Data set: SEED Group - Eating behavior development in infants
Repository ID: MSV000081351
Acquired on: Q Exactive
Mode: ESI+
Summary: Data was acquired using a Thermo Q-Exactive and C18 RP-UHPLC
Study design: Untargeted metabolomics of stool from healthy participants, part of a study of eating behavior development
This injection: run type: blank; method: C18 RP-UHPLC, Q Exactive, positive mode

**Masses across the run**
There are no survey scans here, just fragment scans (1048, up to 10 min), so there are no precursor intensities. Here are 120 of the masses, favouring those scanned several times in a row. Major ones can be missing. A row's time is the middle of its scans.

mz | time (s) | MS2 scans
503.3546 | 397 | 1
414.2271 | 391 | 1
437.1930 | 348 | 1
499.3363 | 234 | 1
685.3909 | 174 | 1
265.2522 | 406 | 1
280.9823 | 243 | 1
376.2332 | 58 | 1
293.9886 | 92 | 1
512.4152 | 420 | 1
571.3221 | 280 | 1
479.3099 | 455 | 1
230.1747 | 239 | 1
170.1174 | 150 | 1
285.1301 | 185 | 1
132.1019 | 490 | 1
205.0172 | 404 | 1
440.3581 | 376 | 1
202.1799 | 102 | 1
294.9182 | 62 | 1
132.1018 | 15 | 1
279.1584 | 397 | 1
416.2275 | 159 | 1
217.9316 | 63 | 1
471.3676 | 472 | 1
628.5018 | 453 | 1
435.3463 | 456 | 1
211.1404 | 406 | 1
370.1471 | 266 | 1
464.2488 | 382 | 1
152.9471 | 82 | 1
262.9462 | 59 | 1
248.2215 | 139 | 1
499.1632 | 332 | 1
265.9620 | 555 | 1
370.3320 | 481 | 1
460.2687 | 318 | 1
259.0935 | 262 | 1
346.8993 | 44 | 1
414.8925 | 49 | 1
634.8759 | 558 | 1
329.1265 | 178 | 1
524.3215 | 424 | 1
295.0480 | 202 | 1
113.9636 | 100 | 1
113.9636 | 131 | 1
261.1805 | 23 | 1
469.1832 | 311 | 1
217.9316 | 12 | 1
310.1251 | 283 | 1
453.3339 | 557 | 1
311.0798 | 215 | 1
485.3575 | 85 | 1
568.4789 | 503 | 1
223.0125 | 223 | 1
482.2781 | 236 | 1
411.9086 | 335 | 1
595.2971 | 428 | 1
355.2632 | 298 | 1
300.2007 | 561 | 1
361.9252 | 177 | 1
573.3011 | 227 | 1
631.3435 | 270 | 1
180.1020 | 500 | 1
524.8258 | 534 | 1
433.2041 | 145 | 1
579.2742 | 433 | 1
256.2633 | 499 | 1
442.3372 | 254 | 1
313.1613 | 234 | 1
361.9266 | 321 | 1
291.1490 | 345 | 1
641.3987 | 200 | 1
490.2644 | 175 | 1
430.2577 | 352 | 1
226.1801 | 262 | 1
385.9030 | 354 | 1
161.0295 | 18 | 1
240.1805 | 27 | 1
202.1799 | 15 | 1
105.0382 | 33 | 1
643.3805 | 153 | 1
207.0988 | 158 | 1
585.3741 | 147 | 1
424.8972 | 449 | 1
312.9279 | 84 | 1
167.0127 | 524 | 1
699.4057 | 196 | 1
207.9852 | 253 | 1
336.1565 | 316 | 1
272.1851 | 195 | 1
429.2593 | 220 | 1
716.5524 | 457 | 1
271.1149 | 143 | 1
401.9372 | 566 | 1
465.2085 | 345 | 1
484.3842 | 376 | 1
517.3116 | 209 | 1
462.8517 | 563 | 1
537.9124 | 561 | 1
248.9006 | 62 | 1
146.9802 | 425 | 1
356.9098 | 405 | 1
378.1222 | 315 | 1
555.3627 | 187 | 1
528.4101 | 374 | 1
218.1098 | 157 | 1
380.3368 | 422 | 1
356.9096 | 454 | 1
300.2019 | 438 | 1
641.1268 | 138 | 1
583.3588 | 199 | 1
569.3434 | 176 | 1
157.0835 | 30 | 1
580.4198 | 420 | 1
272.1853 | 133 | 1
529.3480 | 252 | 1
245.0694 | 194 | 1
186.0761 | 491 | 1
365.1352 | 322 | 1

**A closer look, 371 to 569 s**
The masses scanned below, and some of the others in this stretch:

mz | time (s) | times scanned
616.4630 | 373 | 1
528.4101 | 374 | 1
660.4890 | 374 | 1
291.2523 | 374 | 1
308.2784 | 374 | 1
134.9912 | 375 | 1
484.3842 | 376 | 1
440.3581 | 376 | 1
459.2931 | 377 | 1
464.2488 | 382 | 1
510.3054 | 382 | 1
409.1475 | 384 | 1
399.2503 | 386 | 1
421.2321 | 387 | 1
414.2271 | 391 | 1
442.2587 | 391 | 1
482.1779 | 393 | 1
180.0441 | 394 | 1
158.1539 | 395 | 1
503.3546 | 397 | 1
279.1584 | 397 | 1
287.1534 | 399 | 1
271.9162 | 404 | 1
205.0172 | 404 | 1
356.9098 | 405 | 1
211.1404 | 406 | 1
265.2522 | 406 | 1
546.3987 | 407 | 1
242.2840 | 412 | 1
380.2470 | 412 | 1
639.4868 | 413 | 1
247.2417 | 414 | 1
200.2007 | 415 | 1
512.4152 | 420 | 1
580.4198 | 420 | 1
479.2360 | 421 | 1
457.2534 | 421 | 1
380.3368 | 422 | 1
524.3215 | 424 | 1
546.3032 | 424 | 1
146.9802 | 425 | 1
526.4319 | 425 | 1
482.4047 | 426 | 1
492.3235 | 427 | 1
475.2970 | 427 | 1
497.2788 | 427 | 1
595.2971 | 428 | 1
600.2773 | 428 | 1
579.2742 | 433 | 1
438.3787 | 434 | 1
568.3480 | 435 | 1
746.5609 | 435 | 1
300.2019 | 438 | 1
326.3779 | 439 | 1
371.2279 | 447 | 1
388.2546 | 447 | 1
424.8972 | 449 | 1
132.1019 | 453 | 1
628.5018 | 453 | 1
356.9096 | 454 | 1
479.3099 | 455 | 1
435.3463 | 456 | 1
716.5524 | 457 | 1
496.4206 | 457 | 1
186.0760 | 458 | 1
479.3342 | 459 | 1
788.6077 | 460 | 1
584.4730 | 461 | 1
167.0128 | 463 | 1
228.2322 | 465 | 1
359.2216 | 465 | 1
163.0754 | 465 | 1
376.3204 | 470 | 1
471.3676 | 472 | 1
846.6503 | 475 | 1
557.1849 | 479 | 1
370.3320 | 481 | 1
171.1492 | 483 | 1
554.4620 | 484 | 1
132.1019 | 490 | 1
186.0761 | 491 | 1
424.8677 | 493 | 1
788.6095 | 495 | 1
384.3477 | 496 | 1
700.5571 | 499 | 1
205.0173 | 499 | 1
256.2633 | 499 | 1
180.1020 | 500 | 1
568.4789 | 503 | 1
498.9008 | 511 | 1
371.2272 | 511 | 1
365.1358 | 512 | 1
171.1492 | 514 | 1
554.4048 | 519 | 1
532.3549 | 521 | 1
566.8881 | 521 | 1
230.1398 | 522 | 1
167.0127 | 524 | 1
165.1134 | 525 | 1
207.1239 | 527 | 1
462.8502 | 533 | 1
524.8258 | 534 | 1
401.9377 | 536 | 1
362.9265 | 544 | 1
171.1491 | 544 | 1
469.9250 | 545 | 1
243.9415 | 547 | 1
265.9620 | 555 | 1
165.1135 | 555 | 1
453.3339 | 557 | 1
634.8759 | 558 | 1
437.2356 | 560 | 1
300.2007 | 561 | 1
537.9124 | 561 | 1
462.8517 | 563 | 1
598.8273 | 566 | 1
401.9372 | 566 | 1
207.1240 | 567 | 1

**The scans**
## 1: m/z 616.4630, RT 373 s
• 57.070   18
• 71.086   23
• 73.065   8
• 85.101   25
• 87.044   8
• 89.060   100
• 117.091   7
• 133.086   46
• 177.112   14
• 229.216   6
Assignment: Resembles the [M+NH4]+ spectrum of Polidocanol (CCCCCCCCCCCCOCCOCCOCCOCCOCCOCCOCCOCCOCCO, m/z 600.4681); the precursor differs by +O. (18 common, 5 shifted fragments) Ion C30H66NO11+, neutral C30H62O11. Suggests an extra oxygen (hydroxylated or oxidized form).
Peaks: 229.216 C14H29O2+ | 177.112 C8H17O4+ | 133.086 C6H13O3+ | 117.091 C6H13O2+ | 89.060 C4H9O2+ | 87.044 C4H7O2+ | 85.101 C6H13+ | 73.065 C4H9O+ | 71.086 C5H11+ | 57.070 C4H9+

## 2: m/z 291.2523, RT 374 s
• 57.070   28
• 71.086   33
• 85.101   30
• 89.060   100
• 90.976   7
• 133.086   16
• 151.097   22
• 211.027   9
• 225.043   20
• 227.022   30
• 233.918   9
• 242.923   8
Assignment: Likely 2-[2-(2-decoxyethoxy)ethoxy]ethanol, CCCCCCCCCCOCCOCCOCCO or a close isomer (C16H34O4, [M+H]+). (p = 0.71). Likely class: Organooxygen compounds.
Peaks: 151.097 C6H15O4+ loss of C10H20 | 85.101 C6H13+ | 71.086 C5H11+ | 57.070 C4H9+

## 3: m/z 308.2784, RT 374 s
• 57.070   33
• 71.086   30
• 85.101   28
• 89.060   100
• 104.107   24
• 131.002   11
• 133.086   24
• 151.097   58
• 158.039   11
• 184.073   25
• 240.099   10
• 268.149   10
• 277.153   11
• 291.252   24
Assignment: Elutes with scan 2, and the two masses fit one molecule, C16H34O4, as [M+H]+ there and [M+NH4]+ here. That would make the ion C16H38NO4+.
Peaks: 291.252 C16H35O4+ loss of NH3 | 151.097 C6H15O4+ loss of C10H23N | 85.101 C6H13+ | 71.086 C5H11+ | 57.070 C4H9+

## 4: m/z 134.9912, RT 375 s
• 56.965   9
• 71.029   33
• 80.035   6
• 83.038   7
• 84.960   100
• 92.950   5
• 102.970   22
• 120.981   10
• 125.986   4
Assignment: Reads as inorganic or metal-containing ion. A better scan would help confirm this. (p = 0.78)

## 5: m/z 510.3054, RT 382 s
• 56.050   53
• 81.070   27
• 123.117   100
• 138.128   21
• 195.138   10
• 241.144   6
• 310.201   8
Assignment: Tentative composition C27H44NO8+. (p = 0.85).
Peaks: 310.201 C17H28NO4+ | 241.144 C13H21O4+ | 195.138 C12H19O2+ | 138.128 C9H16N+ | 123.117 C9H15+ | 81.070 C6H9+ | 56.050 C3H6N+

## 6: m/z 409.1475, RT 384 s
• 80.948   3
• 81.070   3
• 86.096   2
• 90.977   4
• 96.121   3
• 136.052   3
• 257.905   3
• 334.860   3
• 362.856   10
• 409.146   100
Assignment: By mass alone: 86.096 C5H12N+, 81.070 C6H9+.

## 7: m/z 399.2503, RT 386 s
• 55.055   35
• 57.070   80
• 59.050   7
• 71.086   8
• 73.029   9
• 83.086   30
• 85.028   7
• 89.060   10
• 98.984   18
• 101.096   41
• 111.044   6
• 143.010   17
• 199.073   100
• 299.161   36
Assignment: Tentatively Tri(butoxyethyl)phosphate, CCCCOCCOP(=O)(OCCOCCCC)OCCOCCCC (C18H39O7P, [M+H]+). (p = 0.57). Likely class: Organic phosphoric acids and derivatives.
Candidates for C18H39O7P [M+H]+, with the chance of each: Tri(butoxyethyl)phosphate, CCCCOCCOP(=O)(OCCOCCCC)OCCOCCCC: 57% | not listed: 43%
Peaks: 299.161 C12H28O6P+ loss of C6H12O | 199.073 C6H16O5P+ | 143.010 C2H8O5P+ | 111.044 C6H7O2+ | 101.096 C6H13O+ | 98.984 H4O4P+ | 89.060 C4H9O2+ | 85.028 C4H5O2+ | 83.086 C6H11+ | 73.029 C3H5O2+ | 71.086 C5H11+ | 59.050 C3H7O+ | 57.070 C4H9+ | 55.055 C4H7+

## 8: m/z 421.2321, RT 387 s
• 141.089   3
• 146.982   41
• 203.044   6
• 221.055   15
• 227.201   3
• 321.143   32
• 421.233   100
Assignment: Elutes with scan 7, and the two masses fit one molecule, C18H39O7P, as [M+H]+ there and [M+Na]+ here. The ion is then C18H39NaO7P+.
Peaks: 421.233 C18H39NaO7P+ precursor | 321.143 C12H27NaO6P+ loss of C6H12O | 227.201 C14H27O2+ | 221.055 C6H15NaO5P+ | 203.044 C6H13NaO4P+ | 146.982 C2H5NaO4P+ | 141.089 C6H14NaO2+

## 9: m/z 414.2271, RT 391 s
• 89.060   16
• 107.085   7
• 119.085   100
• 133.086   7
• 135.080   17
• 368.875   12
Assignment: Likely formula C24H28O5 ([M+NH4]+, ion C24H32NO5+). (p = 0.91).
Peaks: 135.080 C9H11O+ | 119.085 C9H11+ | 107.085 C8H11+

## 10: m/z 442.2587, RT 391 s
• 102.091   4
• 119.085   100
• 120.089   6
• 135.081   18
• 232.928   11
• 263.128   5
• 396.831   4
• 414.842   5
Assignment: By mass alone: 135.081 C9H11O+, 119.085 C9H11+. Tentative formulas, best first: C26H36NO5+ 0.45.

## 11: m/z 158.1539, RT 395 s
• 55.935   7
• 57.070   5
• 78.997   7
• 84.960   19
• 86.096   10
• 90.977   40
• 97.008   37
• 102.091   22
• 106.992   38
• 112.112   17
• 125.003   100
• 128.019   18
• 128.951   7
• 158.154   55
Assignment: Tentative composition C9H20NO+. This spectrum alone may not be enough to confirm it. Some main peaks are unassigned, so the spectrum may be mixed.

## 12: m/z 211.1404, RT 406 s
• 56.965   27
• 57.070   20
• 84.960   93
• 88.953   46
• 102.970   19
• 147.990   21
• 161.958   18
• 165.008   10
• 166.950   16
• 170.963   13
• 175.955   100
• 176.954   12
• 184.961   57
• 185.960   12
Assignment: By mass alone: 57.070 C4H9+.

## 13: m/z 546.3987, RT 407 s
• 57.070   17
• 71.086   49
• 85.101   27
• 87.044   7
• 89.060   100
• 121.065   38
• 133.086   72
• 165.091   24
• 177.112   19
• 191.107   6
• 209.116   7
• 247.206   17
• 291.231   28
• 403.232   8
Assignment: Likely formula C29H52O8 ([M+NH4]+, ion C29H56NO8+). (p = 0.98). Likely class: Phenol ethers.
Candidates for C29H52O8 [M+NH4]+, with the chance of each: CCCCCCCCCc1ccc(OCCOCCOCCOCCOCCOCCOCCO)cc1: 49% | CCCCCCC(C)(C)c1ccc(OCCOCCOCCOCCOCCOCCOCCO)cc1: 6% | CCC(C)CCC(CC)c1ccc(OCCOCCOCCOCCOCCOCCOCCO)cc1: 5% | CC(C)CCCCCCc1ccc(OCCOCCOCCOCCOCCOCCOCCO)cc1: 3% | not listed: 37%
Peaks: 403.232 C20H35O8+ loss of C9H21N | 291.231 C19H31O2+ | 247.206 C17H27O+ | 191.107 C12H15O2+ | 165.091 C10H13O2+ | 121.065 C8H9O+ | 87.044 C4H7O2+ | 85.101 C6H13+ | 71.086 C5H11+ | 57.070 C4H9+

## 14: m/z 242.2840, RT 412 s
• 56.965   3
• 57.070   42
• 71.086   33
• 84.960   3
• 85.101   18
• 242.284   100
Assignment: The ion is C16H36N+. (p = 1.00). Likely class: Organonitrogen compounds.
Peaks: 242.284 C16H36N+ precursor | 85.101 C6H13+ loss of C10H23N | 71.086 C5H11+ loss of C11H25N | 57.070 C4H9+ loss of C12H27N

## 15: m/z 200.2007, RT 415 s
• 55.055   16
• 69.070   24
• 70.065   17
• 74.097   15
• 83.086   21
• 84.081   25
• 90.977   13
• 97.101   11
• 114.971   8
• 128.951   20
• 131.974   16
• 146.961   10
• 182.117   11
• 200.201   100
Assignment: Likely formula C12H25NO ([M+H]+, ion C12H26NO+). (p = 0.95).
Peaks: 200.201 C12H26NO+ precursor | 97.101 C7H13+ loss of C5H13NO | 84.081 C5H10N+ loss of C7H16O | 83.086 C6H11+ loss of C6H15NO | 74.097 C4H12N+ loss of C8H14O | 70.065 C4H8N+ loss of C8H18O | 69.070 C5H9+ loss of C7H17NO | 55.055 C4H7+ loss of C8H19NO

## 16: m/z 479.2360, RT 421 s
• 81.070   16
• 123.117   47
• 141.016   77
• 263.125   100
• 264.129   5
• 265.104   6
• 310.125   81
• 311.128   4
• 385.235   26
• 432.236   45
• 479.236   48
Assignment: Likely formula C22H36N2O8 ([M+Na]+, ion C22H36N2NaO8+). (p = 0.93). Likely class: Prenol lipids.
Peaks: 479.236 C22H36N2NaO8+ precursor | 385.235 C19H33N2O6+ loss of C3H3NaO2 | 310.125 C13H21NNaO6+ loss of C9H15NO2 | 141.016 C4H6NaO4+ | 123.117 C9H15+ | 81.070 C6H9+

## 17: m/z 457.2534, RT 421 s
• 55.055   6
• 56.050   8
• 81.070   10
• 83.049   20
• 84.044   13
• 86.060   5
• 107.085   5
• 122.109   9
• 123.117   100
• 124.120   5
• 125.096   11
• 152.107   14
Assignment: Appears at about the same time as scan 16, and the two masses fit one molecule, C22H36N2O8, as [M+Na]+ there and [M+H]+ here. The ion is then C22H37N2O8+.
Peaks: 152.107 C9H14NO+ | 125.096 C8H13O+ | 123.117 C9H15+ | 107.085 C8H11+ | 86.060 C4H8NO+ | 84.044 C4H6NO+ | 83.049 C5H7O+ | 81.070 C6H9+ | 56.050 C3H6N+ | 55.055 C4H7+

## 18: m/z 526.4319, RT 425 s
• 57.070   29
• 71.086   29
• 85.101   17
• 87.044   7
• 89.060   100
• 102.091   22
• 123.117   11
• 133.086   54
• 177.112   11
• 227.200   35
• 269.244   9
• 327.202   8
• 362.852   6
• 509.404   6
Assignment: The ion is C27H60NO8+. (p = 1.00). Likely class: Organooxygen compounds.
Peaks: 509.404 C27H57O8+ loss of NH3 | 327.202 C14H31O8+ loss of C13H29N | 227.200 C14H27O2+ | 123.117 C9H15+ | 87.044 C4H7O2+ | 85.101 C6H13+ | 71.086 C5H11+ | 57.070 C4H9+

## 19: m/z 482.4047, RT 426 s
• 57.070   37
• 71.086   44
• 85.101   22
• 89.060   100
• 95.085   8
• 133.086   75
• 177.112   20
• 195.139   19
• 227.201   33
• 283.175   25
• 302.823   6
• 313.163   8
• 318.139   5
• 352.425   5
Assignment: Likely formula C25H52O7 ([M+NH4]+, ion C25H56NO7+). (p = 0.95). Likely class: Organooxygen compounds.
Peaks: 283.175 C12H27O7+ loss of C13H29N | 227.201 C14H27O2+ | 195.139 C12H19O2+ | 95.085 C7H11+ | 85.101 C6H13+ | 71.086 C5H11+ | 57.070 C4H9+

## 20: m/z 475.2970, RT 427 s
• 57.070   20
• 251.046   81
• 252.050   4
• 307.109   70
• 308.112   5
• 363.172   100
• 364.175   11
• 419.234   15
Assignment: Likely formula C28H43O4P ([M+H]+, ion C28H44O4P+). (p = 0.90). Likely class: Organic phosphoric acids and derivatives.
Peaks: 419.234 C24H36O4P+ loss of C4H8 | 363.172 C20H28O4P+ loss of C8H16 | 307.109 C16H20O4P+ loss of C12H24 | 251.046 C12H12O4P+ | 57.070 C4H9+

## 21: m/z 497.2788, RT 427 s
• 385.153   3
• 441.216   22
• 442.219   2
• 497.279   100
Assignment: Appears at about the same time as scan 20, and the two masses fit one molecule, C28H43O4P, as [M+H]+ there and [M+Na]+ here. Tentatively bis(2,4-ditert-butylphenyl) hydrogen phosphate, CC(C)(C)c1ccc(OP(=O)(O)Oc2ccc(C(C)(C)C)cc2C(C)(C)C)c(C(C)(C)C)c1 (C28H43O4P, [M+Na]+). (p = 0.53). Likely class: Organic phosphoric acids and derivatives. Another ion of the same compound would help confirm this.
Peaks: 497.279 C28H43NaO4P+ precursor | 441.216 C24H35NaO4P+ loss of C4H8 | 385.153 C20H27NaO4P+ loss of C8H16

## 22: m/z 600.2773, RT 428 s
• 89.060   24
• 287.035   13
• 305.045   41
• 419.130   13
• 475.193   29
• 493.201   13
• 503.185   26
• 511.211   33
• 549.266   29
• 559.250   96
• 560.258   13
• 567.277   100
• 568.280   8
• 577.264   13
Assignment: By mass alone: 89.060 C4H9O2+.

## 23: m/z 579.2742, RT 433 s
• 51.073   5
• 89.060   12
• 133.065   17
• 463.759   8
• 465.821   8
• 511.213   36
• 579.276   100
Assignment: Precursor loses C5H8 to 511.213. By mass alone: 89.060 C4H9O2+. Tentative formulas, best first: C37H39O6+ 0.27.

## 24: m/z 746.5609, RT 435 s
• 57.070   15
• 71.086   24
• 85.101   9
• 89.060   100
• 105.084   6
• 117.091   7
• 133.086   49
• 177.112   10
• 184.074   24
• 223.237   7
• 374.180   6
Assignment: Likely formula C37H76O13 ([M+NH4]+, ion C37H80NO13+). (p = 0.93). Likely class: Organooxygen compounds.
Candidates for C37H76O13 [M+NH4]+, with the chance of each: CCCCCCCCCCCCCOCCOCCOCCOCCOCCOCCOCCOCCOCCOCCOCCOCCO: 43% | CC(C)CCCCCCCCCCOCCOCCOCCOCCOCCOCCOCCOCCOCCOCCOCCOCCO: 5% | not listed: 52%
Peaks: 374.180 C17H28NO8+ | 177.112 C8H17O4+ | 133.086 C6H13O3+ | 117.091 C6H13O2+ | 89.060 C4H9O2+ | 85.101 C6H13+ | 71.086 C5H11+ | 57.070 C4H9+

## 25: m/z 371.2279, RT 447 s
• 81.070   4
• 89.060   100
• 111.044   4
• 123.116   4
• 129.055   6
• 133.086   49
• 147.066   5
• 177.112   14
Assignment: The ion is C16H35O9+. (p = 0.99). Likely class: Organooxygen compounds.
Peaks: 177.112 C8H17O4+ loss of C8H18O5 | 147.066 C6H11O4+ | 133.086 C6H13O3+ | 129.055 C6H9O3+ | 123.116 C9H15+ | 111.044 C6H7O2+ | 89.060 C4H9O2+ | 81.070 C6H9+

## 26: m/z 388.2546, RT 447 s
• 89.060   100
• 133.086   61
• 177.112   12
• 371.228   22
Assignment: Best structure, with high confidence: Octaethylene glycol, OCCOCCOCCOCCOCCOCCOCCOCCO (C16H34O9, [M+NH4]+). (p = 0.90).
Candidates for C16H34O9 [M+NH4]+, with the chance of each: Octaethylene glycol, OCCOCCOCCOCCOCCOCCOCCOCCO: 90% | not listed: 10%
Peaks: 371.228 C16H35O9+ loss of NH3 | 177.112 C8H17O4+ (piece *CCOCCOCCOCCO) | 133.086 C6H13O3+ (piece *CCOCCOCCO) | 89.060 C4H9O2+ (piece *CCOCCO)

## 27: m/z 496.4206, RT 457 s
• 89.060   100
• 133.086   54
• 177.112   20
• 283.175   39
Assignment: Likely formula C26H54O7 ([M+NH4]+, ion C26H58NO7+). (p = 0.92). Likely class: Organooxygen compounds.
Peaks: 283.175 C12H27O7+

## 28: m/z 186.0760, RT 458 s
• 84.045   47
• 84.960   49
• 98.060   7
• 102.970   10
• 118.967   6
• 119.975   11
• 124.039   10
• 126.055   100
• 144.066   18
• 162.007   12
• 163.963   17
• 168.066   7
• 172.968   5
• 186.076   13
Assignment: The ion is C8H12NO4+. (p = 1.00).
Peaks: 186.076 C8H12NO4+ precursor | 168.066 C8H10NO3+ loss of H2O | 144.066 C6H10NO3+ loss of C2H2O | 126.055 C6H8NO2+ loss of C2H4O2 | 124.039 C6H6NO2+ loss of C2H6O2 | 98.060 C5H8NO+ loss of C3H4O3 | 84.045 C4H6NO+ loss of C4H6O3

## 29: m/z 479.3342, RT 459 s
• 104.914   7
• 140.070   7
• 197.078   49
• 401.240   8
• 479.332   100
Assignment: The ion is C26H48NaO6+. (p = 0.94). Likely class: Fatty Acyls.
Peaks: 479.332 C26H48NaO6+ precursor | 197.078 C8H14NaO4+

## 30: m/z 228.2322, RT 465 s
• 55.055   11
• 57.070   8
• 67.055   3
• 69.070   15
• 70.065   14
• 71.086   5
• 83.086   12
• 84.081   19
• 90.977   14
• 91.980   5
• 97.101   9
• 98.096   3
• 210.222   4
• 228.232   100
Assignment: Likely formula C14H29NO ([M+H]+, ion C14H30NO+). (p = 0.82).
Peaks: 228.232 C14H30NO+ precursor | 210.222 C14H28N+ loss of H2O | 98.096 C6H12N+ loss of C8H18O | 97.101 C7H13+ loss of C7H17NO | 84.081 C5H10N+ loss of C9H20O | 83.086 C6H11+ loss of C8H19NO | 71.086 C5H11+ loss of C9H19NO | 70.065 C4H8N+ loss of C10H22O | 69.070 C5H9+ loss of C9H21NO | 67.055 C5H7+ | 57.070 C4H9+ loss of C10H21NO | 55.055 C4H7+ loss of C10H23NO

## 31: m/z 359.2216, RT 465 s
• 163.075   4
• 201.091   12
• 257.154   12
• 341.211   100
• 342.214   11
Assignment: Likely formula C22H30O4 ([M+H]+, ion C22H31O4+). (p = 0.97). Likely class: Benzopyrans.
Candidates for C22H30O4 [M+H]+, with the chance of each: delta(9)-Tetrahydrocannabinolic acid, CCCCCc1cc2c(c(O)c1C(=O)O)C1C=C(C)CCC1C(C)(C)O2: 44% | CCCCCc1cc2c(c(O)c1C(=O)O)C1C3C(CCC3(C)O2)C1(C)C: 12% | CCCCCc1cc2c3c(c1C(=O)O)OC1(C)CCC(C3C1)C(C)(C)O2: 8% | Thca-b, CCCCCc1cc(O)c2c(c1C(=O)O)OC(C)(C)C1CCC(C)=CC21: 6% | CCCCc1cc2c(c(O)c1C(=O)O)C1(C)C=C(C)CCC1C(C)(C)O2: 6% | not listed: 24%
Peaks: 341.211 C22H29O3+ loss of H2O | 257.154 C17H21O2+ loss of C5H10O2 | 201.091 C13H13O2+ loss of C9H18O2 | 163.075 C10H11O2+ loss of C12H20O2

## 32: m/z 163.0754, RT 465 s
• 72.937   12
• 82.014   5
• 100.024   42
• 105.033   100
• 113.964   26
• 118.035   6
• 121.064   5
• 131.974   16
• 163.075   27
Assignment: The ion is C10H11O2+. Possibly formed in the source. (p = 0.92).
Peaks: 163.075 C10H11O2+ precursor | 121.064 C8H9O+ loss of C2H2O | 105.033 C7H5O+ loss of C3H6O

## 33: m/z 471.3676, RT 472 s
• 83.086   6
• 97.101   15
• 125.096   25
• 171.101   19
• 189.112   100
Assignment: Tentative composition C27H51O6+. (p = 0.84). Likely class: Fatty Acyls.
Peaks: 189.112 C9H17O4+ | 171.101 C9H15O3+ | 125.096 C8H13O+ | 97.101 C7H13+ | 83.086 C6H11+

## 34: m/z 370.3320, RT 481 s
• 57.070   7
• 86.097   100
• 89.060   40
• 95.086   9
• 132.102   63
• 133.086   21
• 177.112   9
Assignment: [M+H]+ of Leu-C16:0 (C22H43NO3); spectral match. CCCCCCCCCCCCCCCC(=O)NC(CC(C)C)C(=O)O Chain isomers are possible.
Peaks: 132.102 C6H14NO2+ | 95.086 C7H11+ | 86.097 C5H12N+ | 57.070 C4H9+

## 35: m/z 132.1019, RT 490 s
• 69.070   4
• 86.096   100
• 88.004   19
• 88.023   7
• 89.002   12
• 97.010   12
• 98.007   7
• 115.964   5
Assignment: Likely formula C6H13NO2 ([M+H]+, ion C6H14NO2+). (p = 0.99).
Candidates for C6H13NO2 [M+H]+, with the chance of each: Leucine, CC(C)CC(N)C(=O)O: 12% | Isoleucine, CCC(C)C(N)C(=O)O: 6% | Norleucine, CCCCC(N)C(=O)O: 4% | not listed: 78%
Peaks: 86.096 C5H12N+ loss of CH2O2 | 69.070 C5H9+ loss of CH5NO2

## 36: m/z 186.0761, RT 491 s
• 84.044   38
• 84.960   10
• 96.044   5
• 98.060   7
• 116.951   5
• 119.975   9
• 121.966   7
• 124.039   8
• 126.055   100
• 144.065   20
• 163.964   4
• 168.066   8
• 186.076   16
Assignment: The ion is C8H12NO4+. (p = 1.00).
Peaks: 186.076 C8H12NO4+ precursor | 168.066 C8H10NO3+ loss of H2O | 144.065 C6H10NO3+ loss of C2H2O | 126.055 C6H8NO2+ loss of C2H4O2 | 124.039 C6H6NO2+ loss of C2H6O2 | 98.060 C5H8NO+ loss of C3H4O3 | 96.044 C5H6NO+ loss of C3H6O3 | 84.044 C4H6NO+ loss of C4H6O3

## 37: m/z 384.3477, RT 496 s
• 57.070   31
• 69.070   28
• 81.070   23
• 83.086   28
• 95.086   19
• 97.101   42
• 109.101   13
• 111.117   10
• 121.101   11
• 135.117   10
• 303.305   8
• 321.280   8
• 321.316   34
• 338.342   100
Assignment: Likely formula C23H45NO3 ([M+H]+, ion C23H46NO3+). (p = 0.90).
Candidates for C23H45NO3 [M+H]+, with the chance of each: 23-amino-23-oxotricosanoic acid, NC(=O)CCCCCCCCCCCCCCCCCCCCCC(=O)O: 14% | not listed: 86%
Peaks: 338.342 C22H44NO+ loss of CH2O2 | 321.316 C22H41O+ loss of CH5NO2 | 321.280 C21H37O2+ | 303.305 C22H39+ | 135.117 C10H15+ | 121.101 C9H13+ | 111.117 C8H15+ | 109.101 C8H13+ | 97.101 C7H13+ | 95.086 C7H11+ | 83.086 C6H11+ | 81.070 C6H9+ | 69.070 C5H9+ | 57.070 C4H9+

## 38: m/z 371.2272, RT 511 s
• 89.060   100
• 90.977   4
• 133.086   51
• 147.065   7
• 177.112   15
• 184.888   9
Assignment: Best structure, with high confidence: Octaethylene glycol, OCCOCCOCCOCCOCCOCCOCCOCCO (C16H34O9, [M+H]+). (p = 0.90). Likely class: Organooxygen compounds.
Candidates for C16H34O9 [M+H]+, with the chance of each: Octaethylene glycol, OCCOCCOCCOCCOCCOCCOCCOCCO: 90% | not listed: 10%
Peaks: 177.112 C8H17O4+ (piece *CCOCCOCCOCCO) | 147.065 C6H11O4+ | 133.086 C6H13O3+ (piece *CCOCCOCCO) | 89.060 C4H9O2+ (piece *CCOCCO)

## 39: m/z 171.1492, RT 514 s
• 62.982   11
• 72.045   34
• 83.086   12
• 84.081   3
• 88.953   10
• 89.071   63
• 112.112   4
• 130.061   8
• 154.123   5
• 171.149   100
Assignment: Likely formula C9H18N2O ([M+H]+, ion C9H19N2O+). (p = 0.87).
Candidates for C9H18N2O [M+H]+, with the chance of each: 3-Cyclohexyl-1,1-dimethylurea, CN(C)C(=O)NC1CCCCC1: 14% | not listed: 86%
Peaks: 171.149 C9H19N2O+ precursor | 154.123 C9H16NO+ loss of NH3 | 112.112 C7H14N+ loss of C2H5NO | 89.071 C3H9N2O+ loss of C6H10 | 84.081 C5H10N+ loss of C4H9NO | 83.086 C6H11+ loss of C3H8N2O | 72.045 C3H6NO+ loss of C6H13N

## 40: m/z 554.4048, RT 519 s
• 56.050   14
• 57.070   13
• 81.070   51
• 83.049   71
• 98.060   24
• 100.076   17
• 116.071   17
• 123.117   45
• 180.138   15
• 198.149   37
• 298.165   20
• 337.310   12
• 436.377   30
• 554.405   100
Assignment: Likely formula C31H55NO7 ([M+H]+, ion C31H56NO7+). (p = 0.93).
Peaks: 554.405 C31H56NO7+ precursor | 436.377 C27H50NO3+ loss of C4H6O4 | 337.310 C22H41O2+ | 298.165 C15H24NO5+ | 198.149 C11H20NO2+ | 180.138 C11H18NO+ | 123.117 C9H15+ | 116.071 C5H10NO2+ | 100.076 C5H10NO+ | 98.060 C5H8NO+ | 83.049 C5H7O+ | 81.070 C6H9+ | 57.070 C4H9+ | 56.050 C3H6N+

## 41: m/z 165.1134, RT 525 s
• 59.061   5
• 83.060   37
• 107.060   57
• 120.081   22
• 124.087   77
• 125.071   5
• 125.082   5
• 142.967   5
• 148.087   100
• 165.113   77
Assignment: The ion is C8H13N4+. (p = 1.00).
Peaks: 165.113 C8H13N4+ precursor | 148.087 C8H10N3+ loss of NH3 | 125.082 C5H9N4+ loss of C3H4 | 124.087 C6H10N3+ loss of C2H3N | 107.060 C6H7N2+ loss of C2H6N2 | 83.060 C4H7N2+ loss of C4H6N2 | 59.061 C2H7N2+ loss of C6H6N2

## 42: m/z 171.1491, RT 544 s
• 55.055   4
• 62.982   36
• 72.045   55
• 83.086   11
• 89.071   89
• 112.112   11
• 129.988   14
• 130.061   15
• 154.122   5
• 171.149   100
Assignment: Likely formula C9H18N2O ([M+H]+, ion C9H19N2O+). (p = 0.94).
Candidates for C9H18N2O [M+H]+, with the chance of each: 3-Cyclohexyl-1,1-dimethylurea, CN(C)C(=O)NC1CCCCC1: 17% | not listed: 83%
Peaks: 171.149 C9H19N2O+ precursor | 154.122 C9H16NO+ loss of NH3 | 112.112 C7H14N+ loss of C2H5NO | 89.071 C3H9N2O+ loss of C6H10 | 83.086 C6H11+ loss of C3H8N2O | 72.045 C3H6NO+ loss of C6H13N | 55.055 C4H7+ loss of C5H12N2O

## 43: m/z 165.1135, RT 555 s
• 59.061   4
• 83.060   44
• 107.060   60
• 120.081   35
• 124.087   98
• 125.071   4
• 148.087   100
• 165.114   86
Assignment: The ion is C8H13N4+. (p = 1.00).
Peaks: 165.114 C8H13N4+ precursor | 148.087 C8H10N3+ loss of NH3 | 124.087 C6H10N3+ loss of C2H3N | 107.060 C6H7N2+ loss of C2H6N2 | 83.060 C4H7N2+ loss of C4H6N2 | 59.061 C2H7N2+ loss of C6H6N2

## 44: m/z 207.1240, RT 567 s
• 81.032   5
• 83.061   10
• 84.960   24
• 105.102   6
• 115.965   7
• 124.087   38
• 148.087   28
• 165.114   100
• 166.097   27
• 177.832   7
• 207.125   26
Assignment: Likely formula C10H14N4O ([M+H]+, ion C10H15N4O+). (p = 0.79).
Peaks: 207.125 C10H15N4O+ precursor | 166.097 C8H12N3O+ loss of C2H3N | 165.114 C8H13N4+ loss of C2H2O | 148.087 C8H10N3+ loss of C2H5NO | 124.087 C6H10N3+ loss of C4H5NO | 83.061 C4H7N2+ loss of C6H8N2O

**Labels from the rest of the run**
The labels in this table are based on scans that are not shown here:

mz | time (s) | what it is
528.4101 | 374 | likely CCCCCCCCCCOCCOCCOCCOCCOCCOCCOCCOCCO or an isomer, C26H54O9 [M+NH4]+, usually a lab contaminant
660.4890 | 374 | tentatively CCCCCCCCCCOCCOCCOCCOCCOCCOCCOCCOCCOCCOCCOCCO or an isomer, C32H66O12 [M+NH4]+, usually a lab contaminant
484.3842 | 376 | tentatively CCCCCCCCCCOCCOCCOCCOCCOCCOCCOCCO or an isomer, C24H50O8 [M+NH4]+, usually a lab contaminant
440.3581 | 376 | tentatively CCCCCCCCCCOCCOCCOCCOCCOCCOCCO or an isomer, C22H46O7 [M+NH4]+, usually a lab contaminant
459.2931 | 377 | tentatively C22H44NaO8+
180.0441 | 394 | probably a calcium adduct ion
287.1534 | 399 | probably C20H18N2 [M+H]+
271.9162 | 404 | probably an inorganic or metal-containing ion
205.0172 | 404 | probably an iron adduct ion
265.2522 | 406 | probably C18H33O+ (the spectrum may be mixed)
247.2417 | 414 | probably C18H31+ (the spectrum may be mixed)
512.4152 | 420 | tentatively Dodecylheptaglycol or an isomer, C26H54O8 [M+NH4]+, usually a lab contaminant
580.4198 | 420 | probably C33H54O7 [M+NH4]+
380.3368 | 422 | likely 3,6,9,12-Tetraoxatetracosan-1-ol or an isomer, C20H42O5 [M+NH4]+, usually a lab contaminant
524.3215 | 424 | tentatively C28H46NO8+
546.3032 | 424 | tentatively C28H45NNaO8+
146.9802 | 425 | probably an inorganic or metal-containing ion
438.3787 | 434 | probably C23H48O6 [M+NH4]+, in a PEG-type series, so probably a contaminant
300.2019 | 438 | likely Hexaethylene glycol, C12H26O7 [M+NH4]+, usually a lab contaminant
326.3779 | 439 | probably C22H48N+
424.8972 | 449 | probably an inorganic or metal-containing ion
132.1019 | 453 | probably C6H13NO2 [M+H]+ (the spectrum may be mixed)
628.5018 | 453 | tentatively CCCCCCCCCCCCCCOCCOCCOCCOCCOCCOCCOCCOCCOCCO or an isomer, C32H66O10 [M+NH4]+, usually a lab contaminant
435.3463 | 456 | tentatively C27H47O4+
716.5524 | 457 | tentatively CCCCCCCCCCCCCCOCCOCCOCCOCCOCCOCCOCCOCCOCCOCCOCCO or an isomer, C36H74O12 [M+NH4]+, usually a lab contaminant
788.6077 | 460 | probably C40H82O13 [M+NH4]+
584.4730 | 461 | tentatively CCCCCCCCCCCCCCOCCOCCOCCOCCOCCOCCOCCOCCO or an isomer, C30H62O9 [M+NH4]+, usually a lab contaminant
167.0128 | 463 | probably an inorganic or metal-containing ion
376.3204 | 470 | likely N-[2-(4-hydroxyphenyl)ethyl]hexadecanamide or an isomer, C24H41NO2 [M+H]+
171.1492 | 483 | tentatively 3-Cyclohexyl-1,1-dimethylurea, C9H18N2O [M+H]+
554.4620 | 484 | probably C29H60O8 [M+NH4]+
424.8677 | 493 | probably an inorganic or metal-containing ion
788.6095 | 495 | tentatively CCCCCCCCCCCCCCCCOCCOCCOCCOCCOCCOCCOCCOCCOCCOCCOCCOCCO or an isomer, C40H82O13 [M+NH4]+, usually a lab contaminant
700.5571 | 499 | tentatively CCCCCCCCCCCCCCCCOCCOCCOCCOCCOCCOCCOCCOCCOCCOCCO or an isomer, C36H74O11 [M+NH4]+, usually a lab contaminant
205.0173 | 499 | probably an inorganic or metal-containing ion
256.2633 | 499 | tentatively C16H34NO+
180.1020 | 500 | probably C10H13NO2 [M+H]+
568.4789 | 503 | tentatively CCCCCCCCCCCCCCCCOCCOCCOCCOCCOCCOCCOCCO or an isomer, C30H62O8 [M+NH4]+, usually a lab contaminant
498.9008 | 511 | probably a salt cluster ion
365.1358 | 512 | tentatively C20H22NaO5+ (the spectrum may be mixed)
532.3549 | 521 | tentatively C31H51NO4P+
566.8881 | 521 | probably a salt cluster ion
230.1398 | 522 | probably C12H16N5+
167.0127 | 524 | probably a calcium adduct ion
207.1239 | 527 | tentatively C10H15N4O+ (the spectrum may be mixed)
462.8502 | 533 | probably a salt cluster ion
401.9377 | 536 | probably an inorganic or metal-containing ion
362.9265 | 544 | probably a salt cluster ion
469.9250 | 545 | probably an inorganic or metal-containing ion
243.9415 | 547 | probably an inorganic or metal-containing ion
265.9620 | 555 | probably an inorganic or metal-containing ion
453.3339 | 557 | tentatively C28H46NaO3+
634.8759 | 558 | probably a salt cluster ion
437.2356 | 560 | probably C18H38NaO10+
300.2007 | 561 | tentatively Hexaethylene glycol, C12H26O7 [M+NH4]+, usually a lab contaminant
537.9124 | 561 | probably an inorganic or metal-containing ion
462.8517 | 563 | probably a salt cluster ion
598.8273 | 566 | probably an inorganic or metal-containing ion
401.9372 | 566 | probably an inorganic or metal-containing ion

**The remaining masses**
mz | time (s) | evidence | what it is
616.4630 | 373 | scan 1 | probably C30H62O11 [M+NH4]+, in a PEG-type series, so probably a contaminant
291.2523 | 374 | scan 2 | likely 2-[2-(2-decoxyethoxy)ethoxy]ethanol or an isomer, C16H34O4 [M+H]+, usually a lab contaminant
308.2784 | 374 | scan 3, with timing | probably [M+NH4]+ of the molecule that gives 291.2523 (likely 2-[2-(2-decoxyethoxy)ethoxy]ethanol or an isomer), usually a lab contaminant
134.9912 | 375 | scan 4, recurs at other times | probably an inorganic or metal-containing ion (perhaps background, or a peak's tail)
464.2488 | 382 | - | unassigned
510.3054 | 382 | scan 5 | tentatively C27H44NO8+
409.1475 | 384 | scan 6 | unassigned
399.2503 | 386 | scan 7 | tentatively Tri(butoxyethyl)phosphate, C18H39O7P [M+H]+, usually a lab contaminant
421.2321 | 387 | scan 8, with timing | probably [M+Na]+ of the molecule that gives 399.2503 (tentatively Tri(butoxyethyl)phosphate), usually a lab contaminant
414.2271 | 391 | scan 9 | probably C24H28O5 [M+NH4]+
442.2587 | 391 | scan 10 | unassigned
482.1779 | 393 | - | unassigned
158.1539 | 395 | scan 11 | tentatively C9H20NO+ (the spectrum may be mixed)
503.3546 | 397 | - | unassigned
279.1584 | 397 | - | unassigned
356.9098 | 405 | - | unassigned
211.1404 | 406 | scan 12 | unassigned
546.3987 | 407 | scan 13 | probably C29H52O8 [M+NH4]+
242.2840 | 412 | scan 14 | C16H36N+
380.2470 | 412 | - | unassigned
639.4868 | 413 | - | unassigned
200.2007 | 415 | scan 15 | probably C12H25NO [M+H]+
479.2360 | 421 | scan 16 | probably C22H36N2O8 [M+Na]+
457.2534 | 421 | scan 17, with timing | probably [M+H]+ of the molecule that gives 479.2360 (C22H36N2O8)
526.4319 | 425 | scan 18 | C27H60NO8+, in a PEG-type series, so probably a contaminant
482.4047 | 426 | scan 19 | probably C25H52O7 [M+NH4]+, in a PEG-type series, so probably a contaminant
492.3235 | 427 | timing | probably [M+NH4]+ of the molecule that gives 497.2788 (C28H43O4P), usually a lab contaminant
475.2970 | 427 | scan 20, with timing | probably [M+H]+ of the molecule that gives 497.2788 (C28H43O4P), usually a lab contaminant
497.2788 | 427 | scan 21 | tentatively bis(2,4-ditert-butylphenyl) hydrogen phosphate, C28H43O4P [M+Na]+, usually a lab contaminant
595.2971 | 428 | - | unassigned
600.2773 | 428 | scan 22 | unassigned
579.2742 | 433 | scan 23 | unassigned
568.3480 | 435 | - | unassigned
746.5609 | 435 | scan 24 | probably C37H76O13 [M+NH4]+
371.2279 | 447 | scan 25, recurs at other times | C16H35O9+ (perhaps background, or a peak's tail)
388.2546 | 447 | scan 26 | Octaethylene glycol, C16H34O9 [M+NH4]+, usually a lab contaminant
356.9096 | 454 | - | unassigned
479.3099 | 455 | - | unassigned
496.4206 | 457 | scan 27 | probably C26H54O7 [M+NH4]+
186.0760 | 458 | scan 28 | C8H12NO4+
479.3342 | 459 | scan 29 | C26H48NaO6+
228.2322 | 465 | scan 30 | probably C14H29NO [M+H]+
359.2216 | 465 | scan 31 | probably C22H30O4 [M+H]+
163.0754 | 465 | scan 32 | C10H11O2+
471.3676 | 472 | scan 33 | tentatively C27H51O6+
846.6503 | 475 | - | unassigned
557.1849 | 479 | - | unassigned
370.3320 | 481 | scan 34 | putatively Leu-C16:0 or an isomer, C22H43NO3 [M+H]+
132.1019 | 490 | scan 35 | probably C6H13NO2 [M+H]+
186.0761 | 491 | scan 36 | C8H12NO4+
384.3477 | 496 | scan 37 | probably C23H45NO3 [M+H]+
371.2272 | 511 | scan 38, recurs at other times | Octaethylene glycol, C16H34O9 [M+H]+, usually a lab contaminant (perhaps background, or a peak's tail)
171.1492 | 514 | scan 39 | probably C9H18N2O [M+H]+
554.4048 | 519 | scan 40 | probably C31H55NO7 [M+H]+
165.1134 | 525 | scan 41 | C8H13N4+
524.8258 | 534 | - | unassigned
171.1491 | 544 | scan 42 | probably C9H18N2O [M+H]+
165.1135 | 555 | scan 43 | C8H13N4+
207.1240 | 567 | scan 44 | probably C10H14N4O [M+H]+

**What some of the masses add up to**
- At 374 s, 2 masses probably come from one molecule, likely 2-[2-(2-decoxyethoxy)ethoxy]ethanol or an isomer (C16H34O4), usually a lab contaminant: 291.2523 [M+H]+ and 308.2784 [M+NH4]+.
- At 386 s, 2 masses probably come from one molecule, tentatively Tri(butoxyethyl)phosphate (C18H39O7P), usually a lab contaminant: 399.2503 [M+H]+ and 421.2321 [M+Na]+.
- At 421 s, 2 masses probably come from one molecule, C22H36N2O8: 479.2360 [M+Na]+ and 457.2534 [M+H]+.
- At 427 s, 3 masses probably come from one molecule, tentatively bis(2,4-ditert-butylphenyl) hydrogen phosphate (C28H43O4P), usually a lab contaminant: 497.2788 [M+Na]+, 475.2970 [M+H]+ and 492.3235 [M+NH4]+.